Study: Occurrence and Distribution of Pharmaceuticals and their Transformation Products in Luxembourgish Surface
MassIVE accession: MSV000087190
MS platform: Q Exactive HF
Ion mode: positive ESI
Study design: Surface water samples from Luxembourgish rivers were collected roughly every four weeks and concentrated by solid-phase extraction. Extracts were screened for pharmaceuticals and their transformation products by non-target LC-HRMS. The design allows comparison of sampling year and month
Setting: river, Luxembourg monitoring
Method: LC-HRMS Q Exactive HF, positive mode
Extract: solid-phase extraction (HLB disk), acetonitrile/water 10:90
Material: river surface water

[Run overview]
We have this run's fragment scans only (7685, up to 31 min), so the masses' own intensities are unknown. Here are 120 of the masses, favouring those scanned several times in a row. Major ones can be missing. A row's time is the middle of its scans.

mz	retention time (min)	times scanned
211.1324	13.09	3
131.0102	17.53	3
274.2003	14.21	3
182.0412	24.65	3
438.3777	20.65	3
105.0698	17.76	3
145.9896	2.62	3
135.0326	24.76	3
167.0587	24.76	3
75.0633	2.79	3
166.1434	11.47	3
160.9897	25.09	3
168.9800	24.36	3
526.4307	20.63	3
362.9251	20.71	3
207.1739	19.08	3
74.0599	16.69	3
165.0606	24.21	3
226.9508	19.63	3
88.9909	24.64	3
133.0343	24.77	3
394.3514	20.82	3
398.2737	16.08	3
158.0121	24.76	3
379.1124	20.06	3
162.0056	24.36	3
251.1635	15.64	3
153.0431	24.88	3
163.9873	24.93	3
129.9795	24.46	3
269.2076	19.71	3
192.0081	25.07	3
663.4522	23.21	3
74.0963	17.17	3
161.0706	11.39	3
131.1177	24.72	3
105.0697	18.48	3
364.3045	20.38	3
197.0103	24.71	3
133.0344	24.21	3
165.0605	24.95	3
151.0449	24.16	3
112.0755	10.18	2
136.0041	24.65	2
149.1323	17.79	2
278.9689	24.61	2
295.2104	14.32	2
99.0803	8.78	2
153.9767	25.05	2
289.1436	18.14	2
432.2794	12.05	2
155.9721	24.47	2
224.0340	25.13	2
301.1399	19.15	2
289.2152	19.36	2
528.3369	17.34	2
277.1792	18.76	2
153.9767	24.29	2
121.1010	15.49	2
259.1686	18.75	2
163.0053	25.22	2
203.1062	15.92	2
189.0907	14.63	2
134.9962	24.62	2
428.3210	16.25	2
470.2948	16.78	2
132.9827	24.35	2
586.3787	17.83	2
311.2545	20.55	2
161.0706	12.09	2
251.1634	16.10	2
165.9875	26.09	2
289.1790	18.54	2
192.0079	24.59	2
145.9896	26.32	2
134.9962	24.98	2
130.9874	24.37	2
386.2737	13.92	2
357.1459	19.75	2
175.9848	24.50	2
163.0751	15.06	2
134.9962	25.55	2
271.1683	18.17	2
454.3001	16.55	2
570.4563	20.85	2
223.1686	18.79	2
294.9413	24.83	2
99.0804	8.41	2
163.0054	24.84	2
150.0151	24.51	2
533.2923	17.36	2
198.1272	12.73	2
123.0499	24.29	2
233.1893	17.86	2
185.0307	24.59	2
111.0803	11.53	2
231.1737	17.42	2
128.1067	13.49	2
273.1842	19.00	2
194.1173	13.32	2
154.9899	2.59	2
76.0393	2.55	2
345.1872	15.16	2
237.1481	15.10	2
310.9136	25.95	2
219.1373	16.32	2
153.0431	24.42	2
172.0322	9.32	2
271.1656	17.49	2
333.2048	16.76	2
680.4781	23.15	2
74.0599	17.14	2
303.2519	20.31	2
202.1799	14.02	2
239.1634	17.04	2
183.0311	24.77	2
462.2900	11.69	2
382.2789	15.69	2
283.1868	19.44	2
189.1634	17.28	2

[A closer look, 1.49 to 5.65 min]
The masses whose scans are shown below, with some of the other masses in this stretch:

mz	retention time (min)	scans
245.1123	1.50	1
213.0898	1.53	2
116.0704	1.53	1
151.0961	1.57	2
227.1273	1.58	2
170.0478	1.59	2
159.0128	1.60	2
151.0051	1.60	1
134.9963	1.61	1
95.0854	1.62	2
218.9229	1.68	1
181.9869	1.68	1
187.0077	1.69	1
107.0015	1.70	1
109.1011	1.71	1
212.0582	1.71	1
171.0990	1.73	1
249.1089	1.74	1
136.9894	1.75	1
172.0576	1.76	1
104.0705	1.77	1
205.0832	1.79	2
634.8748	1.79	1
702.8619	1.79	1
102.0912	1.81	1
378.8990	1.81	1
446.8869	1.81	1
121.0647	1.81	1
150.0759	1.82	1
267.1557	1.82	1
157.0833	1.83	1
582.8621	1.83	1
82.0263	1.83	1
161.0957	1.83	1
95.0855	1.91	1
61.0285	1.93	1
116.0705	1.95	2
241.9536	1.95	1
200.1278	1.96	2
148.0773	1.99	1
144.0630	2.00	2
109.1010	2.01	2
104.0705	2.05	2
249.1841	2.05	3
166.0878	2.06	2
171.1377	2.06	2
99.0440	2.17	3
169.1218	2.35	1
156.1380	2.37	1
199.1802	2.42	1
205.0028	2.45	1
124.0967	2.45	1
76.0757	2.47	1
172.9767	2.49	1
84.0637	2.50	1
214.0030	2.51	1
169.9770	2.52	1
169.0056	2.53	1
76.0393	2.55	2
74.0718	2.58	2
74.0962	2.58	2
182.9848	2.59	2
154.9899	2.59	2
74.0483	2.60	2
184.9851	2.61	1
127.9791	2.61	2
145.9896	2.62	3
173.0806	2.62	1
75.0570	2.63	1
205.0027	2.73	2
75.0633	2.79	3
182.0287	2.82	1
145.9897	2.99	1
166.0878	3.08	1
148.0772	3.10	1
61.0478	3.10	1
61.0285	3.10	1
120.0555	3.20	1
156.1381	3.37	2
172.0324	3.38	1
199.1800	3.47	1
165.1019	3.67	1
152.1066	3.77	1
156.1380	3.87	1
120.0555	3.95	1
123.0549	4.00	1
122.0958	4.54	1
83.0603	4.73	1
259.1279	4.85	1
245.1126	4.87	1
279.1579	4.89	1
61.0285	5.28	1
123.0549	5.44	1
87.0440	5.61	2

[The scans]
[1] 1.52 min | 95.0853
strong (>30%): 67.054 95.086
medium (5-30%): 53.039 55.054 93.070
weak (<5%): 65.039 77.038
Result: Ion formula C7H11+; adduct and structure open. (p = 1.00).
Peak assignments: 53.039 = C4H5+ (loss of C3H6); 55.054 = C4H7+ (loss of C3H4); 65.039 = C5H5+ (loss of C2H6); 67.054 = C5H7+ (loss of C2H4); 95.086 = C7H11+ (precursor)
Candidates for C7H12O [M+H-H2O]+, with the chance of each: 2E,4Z-Heptadien-1-ol, CCC=CC=CCO 0.11; something else 0.89

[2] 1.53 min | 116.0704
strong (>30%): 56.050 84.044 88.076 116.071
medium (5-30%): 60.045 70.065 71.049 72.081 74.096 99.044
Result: C5H10NO2+; most likely C5H9NO2 as [M+H]+. No structure assigned. (p = 0.91).
Peak assignments: 56.050 = C3H6N+ (loss of C2H4O2); 60.045 = C2H6NO+ (loss of C3H4O); 70.065 = C4H8N+ (loss of CH2O2); 71.049 = C4H7O+ (loss of CH3NO); 72.081 = C4H10N+ (loss of CO2); 84.044 = C4H6NO+ (loss of CH4O); 88.076 = C4H10NO+ (loss of CO); 99.044 = C5H7O2+ (loss of NH3); 116.071 = C5H10NO2+ (precursor)

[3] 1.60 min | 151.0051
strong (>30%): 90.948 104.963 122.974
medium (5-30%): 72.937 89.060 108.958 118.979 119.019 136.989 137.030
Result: Reads as inorganic or metal-containing ion. (p = 0.80)

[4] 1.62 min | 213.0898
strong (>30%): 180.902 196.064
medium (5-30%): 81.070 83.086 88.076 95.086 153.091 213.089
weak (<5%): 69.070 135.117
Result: Losses from the precursor: NH3 to 196.064. Small ions: 95.086 C7H11+, 88.076 C4H10NO+, 83.086 C6H11+, 81.070 C6H9+. No formula scored well. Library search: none.

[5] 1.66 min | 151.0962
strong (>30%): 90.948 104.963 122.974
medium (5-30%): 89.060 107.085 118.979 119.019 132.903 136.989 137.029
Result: C6H15O4+; most likely C6H14O4 as [M+H]+. No structure assigned. Much of the strong signal is not assigned to this ion.

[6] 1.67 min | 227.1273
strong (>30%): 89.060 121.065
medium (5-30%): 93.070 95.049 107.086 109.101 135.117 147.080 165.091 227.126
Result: C12H19O4+; most likely C12H18O4 as [M+H]+. No structure assigned. (p = 0.82).
Peak assignments: 89.060 = C4H9O2+ (loss of C8H10O2); 93.070 = C7H9+ (loss of C5H10O4); 95.049 = C6H7O+ (loss of C6H12O3); 107.086 = C8H11+ (loss of C4H8O4); 109.101 = C8H13+ (loss of C4H6O4); 121.065 = C8H9O+ (loss of C4H10O3); 135.117 = C10H15+ (loss of C2H4O4); 147.080 = C10H11O+; 165.091 = C10H13O2+ (loss of C2H6O2); 227.126 = C12H19O4+ (precursor)
Candidates for C12H18O4 [M+H]+, with the chance of each: 2-[2-(2-phenoxyethoxy)ethoxy]ethanol, OCCOCCOCCOc1ccccc1 0.43; something else 0.57

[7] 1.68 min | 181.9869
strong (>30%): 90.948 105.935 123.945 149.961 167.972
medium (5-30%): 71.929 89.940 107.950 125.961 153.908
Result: Reads as inorganic or metal-containing ion. (p = 0.80)

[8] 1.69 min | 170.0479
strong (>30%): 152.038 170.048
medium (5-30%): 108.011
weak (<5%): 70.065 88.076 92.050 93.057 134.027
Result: Tentatively 2-(2-hydroxyethylamino)ethanesulfonic acid, O=S(=O)(O)CCNCCO (C4H11NO4S, [M+H]+). (p = 0.58). Likely class: Organic sulfonic acids and derivatives.
Peak assignments: 70.065 = C4H8N+; 88.076 = C4H10NO+ (loss of H2O3S); 108.011 = C2H6NO2S+ (loss of C2H6O2); 152.038 = C4H10NO3S+ (loss of H2O); 170.048 = C4H12NO4S+ (precursor)
Candidates for C4H11NO4S [M+H]+, with the chance of each: 2-(2-hydroxyethylamino)ethanesulfonic acid, O=S(=O)(O)CCNCCO 0.58; something else 0.42

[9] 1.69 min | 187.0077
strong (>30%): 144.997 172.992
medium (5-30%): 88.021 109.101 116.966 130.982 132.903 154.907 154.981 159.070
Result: Losses from the precursor: C2H2O to 144.997. No formula scored well. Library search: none.

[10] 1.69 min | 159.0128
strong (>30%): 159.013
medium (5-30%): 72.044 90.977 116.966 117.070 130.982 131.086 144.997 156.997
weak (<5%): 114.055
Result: Losses from the precursor: C2H4 to 130.982, C3H6 to 116.966. No formula scored well. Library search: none.

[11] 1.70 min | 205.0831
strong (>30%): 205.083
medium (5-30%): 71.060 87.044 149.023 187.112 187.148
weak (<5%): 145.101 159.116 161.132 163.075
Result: Ion formula C10H14NaO3+; adduct and structure open. This ion alone may not settle the call.

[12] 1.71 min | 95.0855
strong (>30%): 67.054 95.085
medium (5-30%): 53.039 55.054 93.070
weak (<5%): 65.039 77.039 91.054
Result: Ion formula C7H11+; adduct and structure open. (p = 1.00).
Peak assignments: 53.039 = C4H5+ (loss of C3H6); 55.054 = C4H7+ (loss of C3H4); 65.039 = C5H5+ (loss of C2H6); 67.054 = C5H7+ (loss of C2H4); 95.085 = C7H11+ (precursor)
Candidates for C7H12O [M+H-H2O]+, with the chance of each: 2E,4Z-Heptadien-1-ol, CCC=CC=CCO 0.11; something else 0.89

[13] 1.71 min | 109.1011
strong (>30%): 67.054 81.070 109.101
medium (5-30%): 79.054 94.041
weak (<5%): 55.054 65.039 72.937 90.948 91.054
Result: Ion formula C8H13+; adduct and structure open. (p = 1.00).
Peak assignments: 55.054 = C4H7+ (loss of C4H6); 65.039 = C5H5+ (loss of C3H8); 67.054 = C5H7+ (loss of C3H6); 79.054 = C6H7+ (loss of C2H6); 81.070 = C6H9+ (loss of C2H4); 109.101 = C8H13+ (precursor)

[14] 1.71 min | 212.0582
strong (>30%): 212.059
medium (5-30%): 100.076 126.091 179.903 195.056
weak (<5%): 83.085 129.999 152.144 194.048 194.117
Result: Losses from the precursor: H2O to 194.048. Small ions: 83.085 C6H11+. No formula scored well. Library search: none.

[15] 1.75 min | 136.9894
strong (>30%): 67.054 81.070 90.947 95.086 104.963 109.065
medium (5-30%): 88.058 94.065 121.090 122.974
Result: Likely iron adduct ion: FeC2H9O3+. (p = 0.97)

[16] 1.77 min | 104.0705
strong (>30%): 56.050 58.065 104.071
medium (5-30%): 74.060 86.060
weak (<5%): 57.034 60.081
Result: Ion formula C4H10NO2+; adduct and structure open. (p = 1.00).
Peak assignments: 56.050 = C3H6N+ (loss of CH4O2); 57.034 = C3H5O+ (loss of CH5NO); 58.065 = C3H8N+ (loss of CH2O2); 74.060 = C3H8NO+ (loss of CH2O); 86.060 = C4H8NO+ (loss of H2O); 104.071 = C4H10NO2+ (precursor)

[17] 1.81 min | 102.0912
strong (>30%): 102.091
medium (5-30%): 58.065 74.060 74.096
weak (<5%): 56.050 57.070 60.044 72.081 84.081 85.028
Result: Ion formula C5H12NO+; adduct and structure open. (p = 1.00).
Peak assignments: 56.050 = C3H6N+ (loss of C2H6O); 57.070 = C4H9+ (loss of CH3NO); 58.065 = C3H8N+ (loss of C2H4O); 60.044 = C2H6NO+ (loss of C3H6); 72.081 = C4H10N+ (loss of CH2O); 74.060 = C3H8NO+ (loss of C2H4); 74.096 = C4H12N+ (loss of CO); 84.081 = C5H10N+ (loss of H2O); 102.091 = C5H12NO+ (precursor)

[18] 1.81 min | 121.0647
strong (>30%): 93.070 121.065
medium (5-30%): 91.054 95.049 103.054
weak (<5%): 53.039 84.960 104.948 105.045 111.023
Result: Ion formula C8H9O+; adduct and structure open. (p = 1.00).
Peak assignments: 53.039 = C4H5+ (loss of C4H4O); 91.054 = C7H7+ (loss of CH2O); 93.070 = C7H9+ (loss of CO); 95.049 = C6H7O+ (loss of C2H2); 103.054 = C8H7+ (loss of H2O); 121.065 = C8H9O+ (precursor)

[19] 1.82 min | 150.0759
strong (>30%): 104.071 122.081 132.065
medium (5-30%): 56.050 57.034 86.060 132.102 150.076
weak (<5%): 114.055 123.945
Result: C5H12NO4+; most likely C5H11NO4 as [M+H]+. No structure assigned. (p = 0.97).
Peak assignments: 56.050 = C3H6N+ (loss of C2H6O4); 57.034 = C3H5O+ (loss of C2H7NO3); 86.060 = C4H8NO+ (loss of CH2O2 + H2O); 104.071 = C4H10NO2+ (loss of CH2O2); 114.055 = C5H8NO2+ (loss of 2 H2O); 122.081 = C4H12NO3+ (loss of CO); 132.065 = C5H10NO3+ (loss of H2O); 150.076 = C5H12NO4+ (precursor)
Candidates for C5H11NO4 [M+H]+, with the chance of each: N-[1,3-dihydroxy-2-(hydroxymethyl)propan-2-yl]formamide, O=CNC(CO)(CO)CO 0.23; N-(2,3,4-trihydroxybutyl)formamide, O=CNCC(O)C(O)CO 0.06; something else 0.71

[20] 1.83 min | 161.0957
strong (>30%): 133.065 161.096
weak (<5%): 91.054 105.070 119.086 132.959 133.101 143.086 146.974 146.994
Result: Ion formula C11H13O+; adduct and structure open. (p = 1.00).
Peak assignments: 105.070 = C8H9+ (loss of C3H4O); 119.086 = C9H11+ (loss of C2H2O); 133.065 = C9H9O+ (loss of C2H4); 133.101 = C10H13+ (loss of CO); 143.086 = C11H11+ (loss of H2O); 161.096 = C11H13O+ (precursor)

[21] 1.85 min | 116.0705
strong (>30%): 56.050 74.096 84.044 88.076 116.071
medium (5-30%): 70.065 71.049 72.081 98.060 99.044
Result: C5H10NO2+; most likely C5H9NO2 as [M+H]+. No structure assigned. (p = 0.91).
Peak assignments: 56.050 = C3H6N+ (loss of C2H4O2); 70.065 = C4H8N+ (loss of CH2O2); 71.049 = C4H7O+ (loss of CH3NO); 72.081 = C4H10N+ (loss of CO2); 84.044 = C4H6NO+ (loss of CH4O); 88.076 = C4H10NO+ (loss of CO); 98.060 = C5H8NO+ (loss of H2O); 99.044 = C5H7O2+ (loss of NH3); 116.071 = C5H10NO2+ (precursor)

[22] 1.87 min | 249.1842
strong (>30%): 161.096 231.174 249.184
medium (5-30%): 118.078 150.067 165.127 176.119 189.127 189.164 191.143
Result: Ion formula C16H25O2+; adduct and structure open. (p = 1.00).
Peak assignments: 161.096 = C11H13O+ (loss of C5H12O); 165.127 = C11H17O+ (loss of C5H8O); 189.127 = C13H17O+ (loss of C3H8O); 189.164 = C14H21+ (loss of C2H4O2); 191.143 = C13H19O+ (loss of C3H6O); 231.174 = C16H23O+ (loss of H2O); 249.184 = C16H25O2+ (precursor)

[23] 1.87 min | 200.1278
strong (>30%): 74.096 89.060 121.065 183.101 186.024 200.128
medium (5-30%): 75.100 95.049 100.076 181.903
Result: Ion formula C10H18NO3+; adduct and structure open. (p = 0.99). Likely class: Phenol ethers.
Peak assignments: 89.060 = C4H9O2+ (loss of C6H9NO); 95.049 = C6H7O+ (loss of C4H11NO2); 121.065 = C8H9O+; 183.101 = C10H15O3+ (loss of NH3); 200.128 = C10H18NO3+ (precursor)

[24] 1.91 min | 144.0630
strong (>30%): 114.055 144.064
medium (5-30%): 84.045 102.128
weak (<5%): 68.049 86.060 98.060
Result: No formula scored well. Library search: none.

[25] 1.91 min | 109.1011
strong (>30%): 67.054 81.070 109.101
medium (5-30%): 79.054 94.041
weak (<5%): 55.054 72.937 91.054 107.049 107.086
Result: Ion formula C8H13+; adduct and structure open. (p = 1.00).
Peak assignments: 55.054 = C4H7+ (loss of C4H6); 67.054 = C5H7+ (loss of C3H6); 79.054 = C6H7+ (loss of C2H6); 81.070 = C6H9+ (loss of C2H4); 109.101 = C8H13+ (precursor)

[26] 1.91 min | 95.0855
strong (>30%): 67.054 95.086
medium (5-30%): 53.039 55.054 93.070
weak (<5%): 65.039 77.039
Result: Ion formula C7H11+; adduct and structure open. (p = 1.00).
Peak assignments: 53.039 = C4H5+ (loss of C3H6); 55.054 = C4H7+ (loss of C3H4); 67.054 = C5H7+ (loss of C2H4); 95.086 = C7H11+ (precursor)
Candidates for C7H12O [M+H-H2O]+, with the chance of each: 2E,4Z-Heptadien-1-ol, CCC=CC=CCO 0.11; something else 0.89

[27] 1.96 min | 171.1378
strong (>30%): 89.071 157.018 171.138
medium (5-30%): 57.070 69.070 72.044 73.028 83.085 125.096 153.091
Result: C10H19O2+; most likely C10H18O2 as [M+H]+. No structure assigned.

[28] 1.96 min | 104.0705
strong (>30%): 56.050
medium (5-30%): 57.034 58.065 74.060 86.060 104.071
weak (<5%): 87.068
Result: Ion formula C4H10NO2+; adduct and structure open. (p = 1.00).
Peak assignments: 56.050 = C3H6N+ (loss of CH4O2); 57.034 = C3H5O+ (loss of CH5NO); 58.065 = C3H8N+ (loss of CH2O2); 74.060 = C3H8NO+ (loss of CH2O); 86.060 = C4H8NO+ (loss of H2O); 104.071 = C4H10NO2+ (precursor)

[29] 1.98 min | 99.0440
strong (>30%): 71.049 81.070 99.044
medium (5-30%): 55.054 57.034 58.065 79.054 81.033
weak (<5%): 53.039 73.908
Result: Ion formula C5H7O2+; adduct and structure open. (p = 1.00).
Peak assignments: 53.039 = C4H5+ (loss of CH2O2); 55.054 = C4H7+ (loss of CO2); 57.034 = C3H5O+ (loss of C2H2O); 71.049 = C4H7O+ (loss of CO); 81.033 = C5H5O+ (loss of H2O); 99.044 = C5H7O2+ (precursor)

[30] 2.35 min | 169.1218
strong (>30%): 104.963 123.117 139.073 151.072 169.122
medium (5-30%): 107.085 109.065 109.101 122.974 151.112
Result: C10H17O2+; most likely C10H16O2 as [M+H]+. No structure assigned. Much of the strong signal is not assigned to this ion.

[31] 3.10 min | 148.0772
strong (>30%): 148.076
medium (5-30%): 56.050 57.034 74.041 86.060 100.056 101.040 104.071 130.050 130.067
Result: Losses from the precursor: H2O to 130.067. Small ions: 86.060 C4H8NO+, 57.034 C3H5O+, 56.050 C3H6N+. No formula scored well. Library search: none.

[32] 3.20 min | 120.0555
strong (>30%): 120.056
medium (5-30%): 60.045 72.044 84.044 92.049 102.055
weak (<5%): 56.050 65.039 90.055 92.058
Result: Ion formula C6H6N3+; adduct and structure open.

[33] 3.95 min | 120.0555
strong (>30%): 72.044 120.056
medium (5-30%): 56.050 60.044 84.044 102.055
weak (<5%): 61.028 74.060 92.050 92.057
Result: Ion formula C6H6N3+; adduct and structure open.

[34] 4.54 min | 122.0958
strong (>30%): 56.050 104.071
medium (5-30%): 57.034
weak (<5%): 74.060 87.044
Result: Ion formula C8H12N+; adduct and structure open.

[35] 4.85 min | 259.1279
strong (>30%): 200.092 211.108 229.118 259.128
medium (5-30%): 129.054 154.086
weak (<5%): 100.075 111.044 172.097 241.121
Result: Tentative composition C14H20NaO3+. The call may need more than this one scan. (p = 0.54).
Peak assignments: 111.044 = C6H7O2+ (loss of C8H13NaO); 129.054 = C6H9O3+ (loss of C8H11Na); 211.108 = C13H16NaO+ (loss of CH4O2); 229.118 = C13H18NaO2+ (loss of CH2O); 259.128 = C14H20NaO3+ (precursor)

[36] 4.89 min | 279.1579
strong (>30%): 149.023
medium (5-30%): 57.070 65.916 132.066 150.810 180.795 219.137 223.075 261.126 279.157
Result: Tentatively Dibutyl phthalate, CCCCOC(=O)c1ccccc1C(=O)OCCCC or a related isomer (C16H22O4, [M+H]+). (p = 0.52). Likely class: Benzene and substituted derivatives.
Peak assignments: 57.070 = C4H9+; 149.023 = C8H5O3+ (loss of C8H18O); 219.137 = C14H19O2+ (loss of C2H4O2); 279.157 = C16H23O4+ (precursor)

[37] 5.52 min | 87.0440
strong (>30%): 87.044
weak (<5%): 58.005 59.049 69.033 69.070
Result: C4H7O2+; most likely C4H6O2 as [M+H]+. No structure assigned. (p = 0.96).
Peak assignments: 59.049 = C3H7O+ (loss of CO); 69.033 = C4H5O+ (loss of H2O); 87.044 = C4H7O2+ (precursor)
Candidates for C4H6O2 [M+H]+, with the chance of each: gamma-Butyrolactone, O=C1CCCO1 0.16; CC(=O)C(C)=O 0.07; Crotonic acid, CC=CC(=O)O 0.06; something else 0.71

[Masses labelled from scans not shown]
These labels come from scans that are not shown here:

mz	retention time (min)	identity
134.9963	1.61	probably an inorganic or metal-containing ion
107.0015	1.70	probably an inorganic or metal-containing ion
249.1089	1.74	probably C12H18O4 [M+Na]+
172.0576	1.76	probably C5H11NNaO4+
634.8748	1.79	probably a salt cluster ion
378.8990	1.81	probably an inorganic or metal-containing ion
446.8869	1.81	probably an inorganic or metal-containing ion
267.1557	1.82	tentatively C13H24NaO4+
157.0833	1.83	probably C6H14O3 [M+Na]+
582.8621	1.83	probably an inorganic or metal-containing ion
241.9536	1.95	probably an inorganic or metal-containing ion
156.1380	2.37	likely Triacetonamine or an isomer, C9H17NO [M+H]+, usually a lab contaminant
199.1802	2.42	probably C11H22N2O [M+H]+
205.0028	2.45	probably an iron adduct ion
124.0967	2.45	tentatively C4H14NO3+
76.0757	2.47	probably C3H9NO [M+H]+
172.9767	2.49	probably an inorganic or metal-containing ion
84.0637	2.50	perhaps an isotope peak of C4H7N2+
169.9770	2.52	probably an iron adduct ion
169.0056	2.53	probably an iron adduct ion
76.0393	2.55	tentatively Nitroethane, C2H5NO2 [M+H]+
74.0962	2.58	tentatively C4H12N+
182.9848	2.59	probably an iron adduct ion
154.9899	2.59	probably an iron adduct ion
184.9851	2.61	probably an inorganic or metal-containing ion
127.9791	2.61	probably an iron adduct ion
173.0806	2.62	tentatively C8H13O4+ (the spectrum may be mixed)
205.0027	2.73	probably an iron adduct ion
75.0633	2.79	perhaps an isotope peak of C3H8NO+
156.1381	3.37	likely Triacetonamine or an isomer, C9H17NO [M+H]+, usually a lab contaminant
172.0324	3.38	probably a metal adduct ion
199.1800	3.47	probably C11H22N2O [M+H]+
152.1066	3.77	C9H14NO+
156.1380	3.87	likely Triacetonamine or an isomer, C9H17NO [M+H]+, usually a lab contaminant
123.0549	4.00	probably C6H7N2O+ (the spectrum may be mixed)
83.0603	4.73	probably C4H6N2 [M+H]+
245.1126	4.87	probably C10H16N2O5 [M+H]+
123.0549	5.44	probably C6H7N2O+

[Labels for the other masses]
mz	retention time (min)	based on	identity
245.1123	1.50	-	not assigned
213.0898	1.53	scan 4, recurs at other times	not assigned (perhaps background, or a peak's tail)
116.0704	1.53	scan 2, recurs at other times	probably C5H9NO2 [M+H]+ (perhaps background, or a peak's tail)
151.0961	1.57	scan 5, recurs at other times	probably C6H14O4 [M+H]+ (the spectrum may be mixed) (perhaps background, or a peak's tail)
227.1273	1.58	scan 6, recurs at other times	probably C12H18O4 [M+H]+ (perhaps background, or a peak's tail)
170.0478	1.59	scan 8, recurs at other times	tentatively 2-(2-hydroxyethylamino)ethanesulfonic acid, C4H11NO4S [M+H]+ (perhaps background, or a peak's tail)
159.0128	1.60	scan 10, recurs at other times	not assigned (perhaps background, or a peak's tail)
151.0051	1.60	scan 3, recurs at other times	probably an inorganic or metal-containing ion (perhaps background, or a peak's tail)
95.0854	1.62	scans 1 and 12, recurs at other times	C7H11+ (perhaps background, or a peak's tail)
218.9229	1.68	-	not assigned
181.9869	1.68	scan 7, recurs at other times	probably an inorganic or metal-containing ion (perhaps background, or a peak's tail)
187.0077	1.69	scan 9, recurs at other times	not assigned (perhaps background, or a peak's tail)
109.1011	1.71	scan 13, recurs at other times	C8H13+ (perhaps background, or a peak's tail)
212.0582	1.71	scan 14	not assigned
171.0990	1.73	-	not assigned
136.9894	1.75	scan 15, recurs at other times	probably an iron adduct ion (perhaps background, or a peak's tail)
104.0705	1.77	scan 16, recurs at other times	C4H10NO2+ (perhaps background, or a peak's tail)
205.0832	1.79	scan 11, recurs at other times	probably C10H14NaO3+ (perhaps background, or a peak's tail)
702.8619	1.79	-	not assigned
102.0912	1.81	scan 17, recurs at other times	C5H12NO+ (perhaps background, or a peak's tail)
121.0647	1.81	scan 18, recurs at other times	C8H9O+ (perhaps background, or a peak's tail)
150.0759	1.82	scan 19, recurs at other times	probably C5H11NO4 [M+H]+ (perhaps background, or a peak's tail)
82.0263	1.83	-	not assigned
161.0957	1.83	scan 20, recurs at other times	C11H13O+ (perhaps background, or a peak's tail)
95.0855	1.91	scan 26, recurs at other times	C7H11+ (perhaps background, or a peak's tail)
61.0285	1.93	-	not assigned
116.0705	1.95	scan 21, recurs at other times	probably C5H9NO2 [M+H]+ (perhaps background, or a peak's tail)
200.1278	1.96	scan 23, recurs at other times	C10H18NO3+ (perhaps background, or a peak's tail)
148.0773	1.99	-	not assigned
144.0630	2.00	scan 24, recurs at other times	not assigned (perhaps background, or a peak's tail)
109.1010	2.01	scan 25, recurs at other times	C8H13+ (perhaps background, or a peak's tail)
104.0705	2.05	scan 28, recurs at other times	C4H10NO2+ (perhaps background, or a peak's tail)
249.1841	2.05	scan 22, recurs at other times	C16H25O2+ (perhaps background, or a peak's tail)
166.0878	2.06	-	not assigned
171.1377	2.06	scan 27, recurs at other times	probably C10H18O2 [M+H]+ (perhaps background, or a peak's tail)
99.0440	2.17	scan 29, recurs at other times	C5H7O2+ (perhaps background, or a peak's tail)
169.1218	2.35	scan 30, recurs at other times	probably C10H16O2 [M+H]+ (the spectrum may be mixed) (perhaps background, or a peak's tail)
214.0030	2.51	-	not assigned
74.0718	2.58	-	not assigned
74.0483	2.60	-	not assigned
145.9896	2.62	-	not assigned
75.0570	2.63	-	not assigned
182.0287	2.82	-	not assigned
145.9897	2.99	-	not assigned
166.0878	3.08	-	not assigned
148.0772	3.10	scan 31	not assigned
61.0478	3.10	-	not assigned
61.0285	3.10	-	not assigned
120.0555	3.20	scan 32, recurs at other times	probably C6H6N3+ (perhaps background, or a peak's tail)
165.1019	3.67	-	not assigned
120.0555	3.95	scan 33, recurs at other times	probably C6H6N3+ (perhaps background, or a peak's tail)
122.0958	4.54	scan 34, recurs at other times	probably C8H12N+ (perhaps background, or a peak's tail)
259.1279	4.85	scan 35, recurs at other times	tentatively C14H20NaO3+ (perhaps background, or a peak's tail)
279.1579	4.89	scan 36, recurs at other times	tentatively Dibutyl phthalate or an isomer, C16H22O4 [M+H]+, usually a lab contaminant (perhaps background, or a peak's tail)
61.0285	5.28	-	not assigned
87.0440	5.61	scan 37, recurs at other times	probably C4H6O2 [M+H]+ (perhaps background, or a peak's tail)